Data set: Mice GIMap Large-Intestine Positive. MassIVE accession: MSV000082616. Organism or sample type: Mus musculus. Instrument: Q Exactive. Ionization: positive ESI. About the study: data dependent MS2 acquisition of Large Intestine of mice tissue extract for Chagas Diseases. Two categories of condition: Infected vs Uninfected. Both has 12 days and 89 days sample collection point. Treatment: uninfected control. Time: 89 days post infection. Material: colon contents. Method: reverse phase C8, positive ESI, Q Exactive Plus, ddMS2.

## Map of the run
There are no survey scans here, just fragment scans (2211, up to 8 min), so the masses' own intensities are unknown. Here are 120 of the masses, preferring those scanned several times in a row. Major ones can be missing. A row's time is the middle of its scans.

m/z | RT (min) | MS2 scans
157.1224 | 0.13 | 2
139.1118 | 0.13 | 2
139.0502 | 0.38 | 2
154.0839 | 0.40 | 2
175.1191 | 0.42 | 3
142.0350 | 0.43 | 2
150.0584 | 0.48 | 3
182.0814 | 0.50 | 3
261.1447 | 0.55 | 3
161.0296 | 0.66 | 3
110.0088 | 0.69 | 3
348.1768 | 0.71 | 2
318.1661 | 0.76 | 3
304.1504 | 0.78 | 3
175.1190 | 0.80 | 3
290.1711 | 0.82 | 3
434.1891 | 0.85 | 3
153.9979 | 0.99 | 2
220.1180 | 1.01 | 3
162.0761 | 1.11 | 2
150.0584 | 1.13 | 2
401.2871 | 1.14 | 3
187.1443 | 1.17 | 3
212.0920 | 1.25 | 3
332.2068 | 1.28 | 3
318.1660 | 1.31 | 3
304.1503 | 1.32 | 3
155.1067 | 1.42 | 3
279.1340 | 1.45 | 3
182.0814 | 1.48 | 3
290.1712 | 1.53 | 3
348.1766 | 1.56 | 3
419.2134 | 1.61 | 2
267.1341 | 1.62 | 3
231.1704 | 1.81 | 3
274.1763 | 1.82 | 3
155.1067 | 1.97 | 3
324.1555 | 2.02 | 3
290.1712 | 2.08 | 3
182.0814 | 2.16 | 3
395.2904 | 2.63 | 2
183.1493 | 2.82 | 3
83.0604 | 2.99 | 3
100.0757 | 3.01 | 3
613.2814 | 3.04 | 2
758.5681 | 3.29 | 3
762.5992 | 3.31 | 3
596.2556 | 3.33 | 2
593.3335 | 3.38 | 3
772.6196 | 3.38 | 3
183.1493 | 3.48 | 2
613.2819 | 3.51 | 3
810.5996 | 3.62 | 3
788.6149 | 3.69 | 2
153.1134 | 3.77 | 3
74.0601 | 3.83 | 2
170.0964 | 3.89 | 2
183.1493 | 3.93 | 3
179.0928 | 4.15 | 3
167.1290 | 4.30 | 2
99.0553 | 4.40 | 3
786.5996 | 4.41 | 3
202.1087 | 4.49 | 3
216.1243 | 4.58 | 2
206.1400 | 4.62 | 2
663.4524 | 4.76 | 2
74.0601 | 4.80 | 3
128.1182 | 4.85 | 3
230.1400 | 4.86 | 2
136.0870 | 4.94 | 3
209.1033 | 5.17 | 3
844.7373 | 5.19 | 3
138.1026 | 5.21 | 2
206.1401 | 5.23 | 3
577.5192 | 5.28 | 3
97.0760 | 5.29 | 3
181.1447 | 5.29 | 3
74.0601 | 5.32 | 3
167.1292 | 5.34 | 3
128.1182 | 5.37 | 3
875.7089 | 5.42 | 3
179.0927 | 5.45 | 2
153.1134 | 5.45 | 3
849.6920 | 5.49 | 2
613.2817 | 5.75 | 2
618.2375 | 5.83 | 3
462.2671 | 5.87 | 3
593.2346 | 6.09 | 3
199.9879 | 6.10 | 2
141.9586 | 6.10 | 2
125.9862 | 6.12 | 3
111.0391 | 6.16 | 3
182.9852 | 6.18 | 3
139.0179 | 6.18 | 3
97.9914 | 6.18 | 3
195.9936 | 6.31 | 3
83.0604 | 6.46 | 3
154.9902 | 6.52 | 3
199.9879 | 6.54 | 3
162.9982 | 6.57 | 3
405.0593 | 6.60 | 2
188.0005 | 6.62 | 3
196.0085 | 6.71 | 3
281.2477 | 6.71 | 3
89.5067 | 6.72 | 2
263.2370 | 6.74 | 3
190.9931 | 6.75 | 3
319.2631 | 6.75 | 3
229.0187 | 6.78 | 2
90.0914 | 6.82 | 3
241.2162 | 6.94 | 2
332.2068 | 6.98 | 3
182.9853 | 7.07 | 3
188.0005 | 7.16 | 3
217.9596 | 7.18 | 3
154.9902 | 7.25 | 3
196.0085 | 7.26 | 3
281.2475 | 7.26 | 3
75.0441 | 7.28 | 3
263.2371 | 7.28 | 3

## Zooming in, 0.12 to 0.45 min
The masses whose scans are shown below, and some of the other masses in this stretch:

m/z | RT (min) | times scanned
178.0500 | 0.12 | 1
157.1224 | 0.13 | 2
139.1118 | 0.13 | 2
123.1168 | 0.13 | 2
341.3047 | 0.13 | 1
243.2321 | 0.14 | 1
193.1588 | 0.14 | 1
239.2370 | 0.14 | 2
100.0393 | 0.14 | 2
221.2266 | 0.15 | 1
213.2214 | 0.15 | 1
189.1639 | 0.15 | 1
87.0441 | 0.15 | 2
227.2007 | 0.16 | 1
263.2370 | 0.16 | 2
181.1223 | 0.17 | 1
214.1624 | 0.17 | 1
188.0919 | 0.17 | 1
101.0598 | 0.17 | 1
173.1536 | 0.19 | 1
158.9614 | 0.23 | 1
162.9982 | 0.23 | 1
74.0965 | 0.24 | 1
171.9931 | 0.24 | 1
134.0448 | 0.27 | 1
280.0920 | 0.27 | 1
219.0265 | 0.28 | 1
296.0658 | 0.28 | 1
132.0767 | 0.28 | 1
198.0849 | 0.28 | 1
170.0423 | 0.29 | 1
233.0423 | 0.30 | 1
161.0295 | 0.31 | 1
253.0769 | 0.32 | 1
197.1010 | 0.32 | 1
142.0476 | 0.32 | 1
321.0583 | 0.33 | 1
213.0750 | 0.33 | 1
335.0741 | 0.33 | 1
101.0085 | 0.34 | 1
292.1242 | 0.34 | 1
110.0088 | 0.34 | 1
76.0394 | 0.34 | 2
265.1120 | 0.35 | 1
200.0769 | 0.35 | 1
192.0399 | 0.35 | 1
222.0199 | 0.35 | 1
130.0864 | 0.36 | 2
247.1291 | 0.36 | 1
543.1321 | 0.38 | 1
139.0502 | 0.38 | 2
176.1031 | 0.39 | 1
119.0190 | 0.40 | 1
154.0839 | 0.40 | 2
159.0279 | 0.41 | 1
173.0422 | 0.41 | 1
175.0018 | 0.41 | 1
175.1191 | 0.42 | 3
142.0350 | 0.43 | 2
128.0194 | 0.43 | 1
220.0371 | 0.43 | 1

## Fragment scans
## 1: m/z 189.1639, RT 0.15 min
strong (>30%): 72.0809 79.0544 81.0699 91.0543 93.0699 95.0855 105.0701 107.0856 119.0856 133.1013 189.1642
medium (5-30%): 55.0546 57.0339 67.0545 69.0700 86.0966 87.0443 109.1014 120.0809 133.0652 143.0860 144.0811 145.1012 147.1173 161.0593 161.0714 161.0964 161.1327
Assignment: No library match. No confident formula. Losses from the precursor: C2H4 to 161.1327, C3H6 to 147.1173, C4H8 to 133.1013. Small ions: 161.1327 C12H17+, 147.1173 C11H15+, 145.1012 C11H13+, 133.1013 C10H13+, 119.0856 C9H11+, 109.1014 C8H13+, 107.0856 C8H11+, 105.0701 C8H9+, 95.0855 C7H11+, 93.0699 C7H9+, 91.0543 C7H7+, 81.0699 C6H9+, 79.0544 C6H7+, 69.0700 C5H9+, 67.0545 C5H7+, 55.0546 C4H7+. Commonly read as 91.0543 (benzyl or tropylium), though other structures fit.

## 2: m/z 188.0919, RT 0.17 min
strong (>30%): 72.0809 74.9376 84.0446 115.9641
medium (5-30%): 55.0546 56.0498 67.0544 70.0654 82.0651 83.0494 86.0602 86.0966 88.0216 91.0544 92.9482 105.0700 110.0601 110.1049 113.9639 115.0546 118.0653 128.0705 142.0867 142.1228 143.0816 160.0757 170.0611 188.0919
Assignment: Composition C8H14NO4+; not identified further. This scan alone may not settle the call.

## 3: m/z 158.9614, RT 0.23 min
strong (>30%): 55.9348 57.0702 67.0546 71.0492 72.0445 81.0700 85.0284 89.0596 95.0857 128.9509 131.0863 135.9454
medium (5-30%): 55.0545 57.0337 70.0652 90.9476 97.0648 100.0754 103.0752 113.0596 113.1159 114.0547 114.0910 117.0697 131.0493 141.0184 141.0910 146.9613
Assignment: Reads as salt cluster ion. This scan alone may not settle the call. (p = 0.95)

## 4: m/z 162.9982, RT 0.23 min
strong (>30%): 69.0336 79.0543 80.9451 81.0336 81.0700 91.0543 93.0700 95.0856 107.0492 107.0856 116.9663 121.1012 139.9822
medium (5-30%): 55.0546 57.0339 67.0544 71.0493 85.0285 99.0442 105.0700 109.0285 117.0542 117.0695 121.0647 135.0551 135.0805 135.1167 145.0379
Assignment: Reads as inorganic or metal-containing ion. This scan alone may not settle the call. (p = 0.78)

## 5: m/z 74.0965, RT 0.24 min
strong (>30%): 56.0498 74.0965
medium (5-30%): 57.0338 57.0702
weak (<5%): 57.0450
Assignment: Tentative composition C4H12N+.

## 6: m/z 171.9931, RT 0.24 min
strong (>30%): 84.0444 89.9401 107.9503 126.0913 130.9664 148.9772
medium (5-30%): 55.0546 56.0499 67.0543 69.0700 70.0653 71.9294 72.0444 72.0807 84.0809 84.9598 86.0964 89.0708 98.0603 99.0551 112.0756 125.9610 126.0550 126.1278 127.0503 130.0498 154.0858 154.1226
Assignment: Likely iron adduct ion: FeC4H8N2O2+. (p = 0.85)

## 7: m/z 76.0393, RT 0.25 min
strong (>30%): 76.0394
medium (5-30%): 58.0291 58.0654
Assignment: Composition C2H6NO2+; not identified further. This scan alone may not settle the call.

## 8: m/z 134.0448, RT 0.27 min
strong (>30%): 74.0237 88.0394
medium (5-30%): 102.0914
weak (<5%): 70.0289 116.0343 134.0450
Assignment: Likely Aspartic acid, NC(CC(=O)O)C(=O)O or a close isomer (C4H7NO4, [M+H]+). (p = 0.85).
Fragment ions:
74.0237 C2H4NO2+ (C2H4O2 lost)
88.0394 C3H6NO2+ (CH2O2 lost)
116.0343 C4H6NO3+ (H2O lost)
134.0450 C4H8NO4+ precursor
Candidates for C4H7NO4 [M+H]+, with the chance of each:
Aspartic acid, NC(CC(=O)O)C(=O)O (48%)
other (52%)

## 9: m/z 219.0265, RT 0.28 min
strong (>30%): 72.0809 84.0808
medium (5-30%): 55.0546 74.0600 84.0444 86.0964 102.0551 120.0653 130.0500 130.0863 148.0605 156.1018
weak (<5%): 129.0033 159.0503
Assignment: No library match. No confident formula. Small ions: 130.0500 C5H8NO3+, 102.0551 C4H8NO2+, 84.0444 C4H6NO+, 74.0600 C3H8NO+.

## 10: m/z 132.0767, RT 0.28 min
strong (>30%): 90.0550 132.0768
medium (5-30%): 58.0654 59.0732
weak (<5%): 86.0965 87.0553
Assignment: [M+H]+ of C4H9N3O2, probably Creatine, CN(CC(=O)O)C(=N)N. (p = 0.87). Likely class: Carboxylic acids and derivatives.
Fragment ions:
58.0654 C3H8N+ (CH2N2O2 lost)
87.0553 C3H7N2O+ (CH3NO lost)
90.0550 C3H8NO2+ (CH2N2 lost)
132.0768 C4H10N3O2+ precursor
Candidates for C4H9N3O2 [M+H]+, with the chance of each:
Creatine, CN(CC(=O)O)C(=N)N (87%)
other (13%)

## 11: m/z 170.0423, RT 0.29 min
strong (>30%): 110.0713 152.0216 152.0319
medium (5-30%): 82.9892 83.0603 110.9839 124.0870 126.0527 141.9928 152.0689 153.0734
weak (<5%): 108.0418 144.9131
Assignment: Composition C5H9NNaO4+; not identified further.

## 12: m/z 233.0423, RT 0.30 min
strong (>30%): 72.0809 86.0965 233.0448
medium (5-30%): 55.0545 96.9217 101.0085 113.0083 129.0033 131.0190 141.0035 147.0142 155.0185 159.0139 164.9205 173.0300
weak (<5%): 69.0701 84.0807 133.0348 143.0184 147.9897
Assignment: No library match. No confident formula. Small ions: 72.0809 C4H10N+, 55.0545 C4H7+.

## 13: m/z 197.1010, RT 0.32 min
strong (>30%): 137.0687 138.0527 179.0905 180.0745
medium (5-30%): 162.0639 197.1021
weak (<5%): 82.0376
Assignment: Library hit: Arginine; C6H14N4O2; [M+Na]+; N=C(N)NCCCC(N)C(=O)O.
Fragment ions:
137.0687 C5H10N2NaO+ (CH4N2O lost)
138.0527 C5H9NNaO2+ (CH5N3 lost)
179.0905 C6H12N4NaO+ (H2O lost)
180.0745 C6H11N3NaO2+ (NH3 lost)
197.1021 C6H14N4NaO2+ precursor

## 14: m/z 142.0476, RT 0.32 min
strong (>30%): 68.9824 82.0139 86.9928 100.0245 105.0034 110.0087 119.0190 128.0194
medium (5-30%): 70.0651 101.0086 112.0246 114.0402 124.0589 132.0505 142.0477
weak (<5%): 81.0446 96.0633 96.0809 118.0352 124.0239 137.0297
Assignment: Likely magnesium adduct ion: MgC5H10O3+. (p = 0.65)

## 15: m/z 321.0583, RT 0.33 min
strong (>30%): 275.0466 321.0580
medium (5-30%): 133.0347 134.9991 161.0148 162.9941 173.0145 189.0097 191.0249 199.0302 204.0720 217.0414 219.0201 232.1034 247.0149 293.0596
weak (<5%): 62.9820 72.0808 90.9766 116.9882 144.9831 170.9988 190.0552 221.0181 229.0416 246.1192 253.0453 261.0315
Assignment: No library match. No confident formula. Small ions: 72.0808 C4H10N+.

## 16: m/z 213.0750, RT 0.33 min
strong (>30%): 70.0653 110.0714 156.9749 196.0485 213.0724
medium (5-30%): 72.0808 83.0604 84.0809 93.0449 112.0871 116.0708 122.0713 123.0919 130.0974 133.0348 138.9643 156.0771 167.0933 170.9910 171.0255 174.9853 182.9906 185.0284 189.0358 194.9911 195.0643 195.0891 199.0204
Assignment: Appears at about the same time as scan 13, and together they fit one molecule, C6H14N4O2, as [M+Na]+ there and [M+K]+ here. The ion is then C6H14KN4O2+.
Fragment ions:
70.0653 C4H8N+
72.0808 C4H10N+
83.0604 C4H7N2+
84.0809 C5H10N+
93.0449 C5H5N2+
110.0714 C5H8N3+
112.0871 C5H10N3+
116.0708 C5H10NO2+ (CH4KN3 lost)
122.0713 C6H8N3+
130.0974 C5H12N3O+ (CH2KNO lost)
156.0771 C6H10N3O2+
195.0643 C6H12KN4O+ (H2O lost)
196.0485 C6H11KN3O2+ (NH3 lost)
213.0724 C6H14KN4O2+ precursor
Candidates for C6H14N4O2 [M+K]+, with the chance of each:
Arginine, NC(N)=NCCCC(N)C(=O)O (30%)
other (70%)

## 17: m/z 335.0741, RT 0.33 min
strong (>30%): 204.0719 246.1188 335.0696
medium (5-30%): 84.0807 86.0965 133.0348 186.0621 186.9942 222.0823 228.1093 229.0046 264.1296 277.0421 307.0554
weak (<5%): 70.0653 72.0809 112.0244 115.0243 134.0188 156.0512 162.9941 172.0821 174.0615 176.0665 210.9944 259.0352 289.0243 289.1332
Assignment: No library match. No confident formula. Small ions: 86.0965 C5H12N+, 84.0807 C5H10N+, 72.0809 C4H10N+, 70.0653 C4H8N+. Commonly read as 86.0965 (leucine or isoleucine immonium), 84.0807 (lysine or pipecolate immonium), though other structures fit.

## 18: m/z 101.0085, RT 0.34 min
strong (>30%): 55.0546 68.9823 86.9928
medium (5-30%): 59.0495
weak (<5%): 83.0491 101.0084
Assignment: Likely magnesium adduct ion: MgC2H5O3+. (p = 0.97)

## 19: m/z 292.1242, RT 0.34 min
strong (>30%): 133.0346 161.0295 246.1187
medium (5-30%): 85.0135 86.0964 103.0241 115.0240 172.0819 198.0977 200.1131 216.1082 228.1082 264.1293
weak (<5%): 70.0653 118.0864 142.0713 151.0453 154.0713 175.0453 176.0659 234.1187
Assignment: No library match. No confident formula. Losses from the precursor: CO to 264.1293, CH2O2 to 246.1187, CH2O2 + H2O to 228.1082. Small ions: 86.0964 C5H12N+.

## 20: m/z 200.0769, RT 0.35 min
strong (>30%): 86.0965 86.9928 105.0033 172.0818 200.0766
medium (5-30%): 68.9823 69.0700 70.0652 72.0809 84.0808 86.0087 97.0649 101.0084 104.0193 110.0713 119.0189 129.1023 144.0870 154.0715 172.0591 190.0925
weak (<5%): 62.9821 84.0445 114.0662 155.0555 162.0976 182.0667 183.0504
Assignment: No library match. No confident formula. Losses from the precursor: CO to 172.0818. Small ions: 129.1023 C6H13N2O+.

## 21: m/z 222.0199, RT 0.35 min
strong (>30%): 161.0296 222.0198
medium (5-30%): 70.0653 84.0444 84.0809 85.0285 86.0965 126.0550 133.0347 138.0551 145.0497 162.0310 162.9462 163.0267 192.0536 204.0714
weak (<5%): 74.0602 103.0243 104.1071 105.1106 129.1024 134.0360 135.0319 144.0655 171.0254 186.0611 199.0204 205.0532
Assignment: Tentative composition C5H13KNO4S+. The call may need more than this one scan.

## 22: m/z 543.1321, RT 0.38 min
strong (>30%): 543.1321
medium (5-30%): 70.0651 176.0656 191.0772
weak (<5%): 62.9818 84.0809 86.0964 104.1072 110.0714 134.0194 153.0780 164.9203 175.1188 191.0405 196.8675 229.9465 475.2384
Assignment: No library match. No confident formula. Small ions: 110.0714 C5H8N3+, 104.1072 C5H14NO+, 86.0964 C5H12N+, 84.0809 C5H10N+, 70.0651 C4H8N+. Commonly read as 110.0714 (histidine immonium), 84.0809 (lysine or pipecolate immonium), 70.0651 (proline immonium), though other structures fit.

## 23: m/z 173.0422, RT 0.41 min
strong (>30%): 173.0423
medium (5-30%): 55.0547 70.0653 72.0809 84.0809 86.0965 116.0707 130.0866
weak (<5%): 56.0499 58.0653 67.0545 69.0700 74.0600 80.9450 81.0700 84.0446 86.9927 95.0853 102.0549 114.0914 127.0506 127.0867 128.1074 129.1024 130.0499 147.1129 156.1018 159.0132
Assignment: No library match. No confident formula. Small ions: 127.0506 C5H7N2O2+.

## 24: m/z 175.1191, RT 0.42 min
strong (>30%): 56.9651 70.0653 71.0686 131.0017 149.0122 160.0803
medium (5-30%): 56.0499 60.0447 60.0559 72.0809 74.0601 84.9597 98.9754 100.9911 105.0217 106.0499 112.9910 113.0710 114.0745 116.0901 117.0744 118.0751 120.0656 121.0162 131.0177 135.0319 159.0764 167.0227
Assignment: Tentative composition C6H15N4O2+. Some main peaks are unassigned, so the spectrum may be mixed.

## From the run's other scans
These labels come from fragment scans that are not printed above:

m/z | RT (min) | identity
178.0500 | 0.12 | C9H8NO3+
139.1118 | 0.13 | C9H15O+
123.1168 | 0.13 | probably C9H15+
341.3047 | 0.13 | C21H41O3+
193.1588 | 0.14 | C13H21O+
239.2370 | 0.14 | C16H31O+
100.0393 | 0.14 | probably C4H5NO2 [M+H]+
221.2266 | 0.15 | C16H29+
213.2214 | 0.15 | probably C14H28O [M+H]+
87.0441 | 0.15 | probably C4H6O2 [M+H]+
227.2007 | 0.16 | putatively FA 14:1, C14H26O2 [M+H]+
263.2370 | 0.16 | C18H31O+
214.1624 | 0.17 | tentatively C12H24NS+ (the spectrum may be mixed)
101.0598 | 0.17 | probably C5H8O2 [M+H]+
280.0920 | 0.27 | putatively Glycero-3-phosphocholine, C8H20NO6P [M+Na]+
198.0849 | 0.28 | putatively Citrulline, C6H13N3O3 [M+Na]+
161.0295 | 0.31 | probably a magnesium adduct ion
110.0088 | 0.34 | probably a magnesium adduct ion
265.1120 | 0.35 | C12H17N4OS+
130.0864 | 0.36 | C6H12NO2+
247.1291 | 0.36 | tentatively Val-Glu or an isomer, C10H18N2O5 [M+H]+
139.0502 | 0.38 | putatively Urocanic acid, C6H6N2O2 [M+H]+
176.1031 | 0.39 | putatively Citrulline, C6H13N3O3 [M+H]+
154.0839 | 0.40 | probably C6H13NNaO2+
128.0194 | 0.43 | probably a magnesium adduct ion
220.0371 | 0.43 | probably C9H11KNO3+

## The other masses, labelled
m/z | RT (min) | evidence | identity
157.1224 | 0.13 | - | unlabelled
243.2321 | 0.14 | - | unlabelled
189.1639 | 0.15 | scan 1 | unlabelled
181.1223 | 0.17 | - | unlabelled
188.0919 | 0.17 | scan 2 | probably C8H14NO4+
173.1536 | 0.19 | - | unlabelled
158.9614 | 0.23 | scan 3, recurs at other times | probably a salt cluster ion (perhaps background, or a peak's tail)
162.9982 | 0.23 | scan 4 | probably an inorganic or metal-containing ion
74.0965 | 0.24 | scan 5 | tentatively C4H12N+
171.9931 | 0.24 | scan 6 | probably an iron adduct ion
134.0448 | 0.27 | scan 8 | likely Aspartic acid or an isomer, C4H7NO4 [M+H]+
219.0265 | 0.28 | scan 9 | unlabelled
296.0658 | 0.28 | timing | probably [M+K]+ of the molecule that gives 280.0920 (putatively Glycero-3-phosphocholine)
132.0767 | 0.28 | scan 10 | likely Creatine, C4H9N3O2 [M+H]+
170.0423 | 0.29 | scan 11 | probably C5H9NNaO4+
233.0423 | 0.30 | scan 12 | unlabelled
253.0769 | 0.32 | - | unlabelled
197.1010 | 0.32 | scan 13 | putatively Arginine, C6H14N4O2 [M+Na]+
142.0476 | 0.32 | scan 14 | probably a magnesium adduct ion
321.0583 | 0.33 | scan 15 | unlabelled
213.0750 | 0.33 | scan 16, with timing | probably [M+K]+ of the molecule that gives 197.1010 (putatively Arginine)
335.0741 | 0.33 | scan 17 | unlabelled
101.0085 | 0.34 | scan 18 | probably a magnesium adduct ion
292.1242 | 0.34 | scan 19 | unlabelled
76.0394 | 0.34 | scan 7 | probably C2H6NO2+
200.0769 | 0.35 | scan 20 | unlabelled
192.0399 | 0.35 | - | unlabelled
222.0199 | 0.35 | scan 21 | tentatively C5H13KNO4S+
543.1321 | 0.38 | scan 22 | unlabelled
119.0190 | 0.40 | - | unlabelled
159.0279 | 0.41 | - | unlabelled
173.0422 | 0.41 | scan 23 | unlabelled
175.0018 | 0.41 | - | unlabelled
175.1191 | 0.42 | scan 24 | tentatively C6H15N4O2+ (the spectrum may be mixed)
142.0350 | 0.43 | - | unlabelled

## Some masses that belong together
- At 0.27 min, 2 masses probably come from one molecule, putatively Glycero-3-phosphocholine (C8H20NO6P): 280.0920 [M+Na]+ and 296.0658 [M+K]+.
- At 0.32 min, 2 masses probably come from one molecule, putatively Arginine (C6H14N4O2): 197.1010 [M+Na]+ and 213.0750 [M+K]+.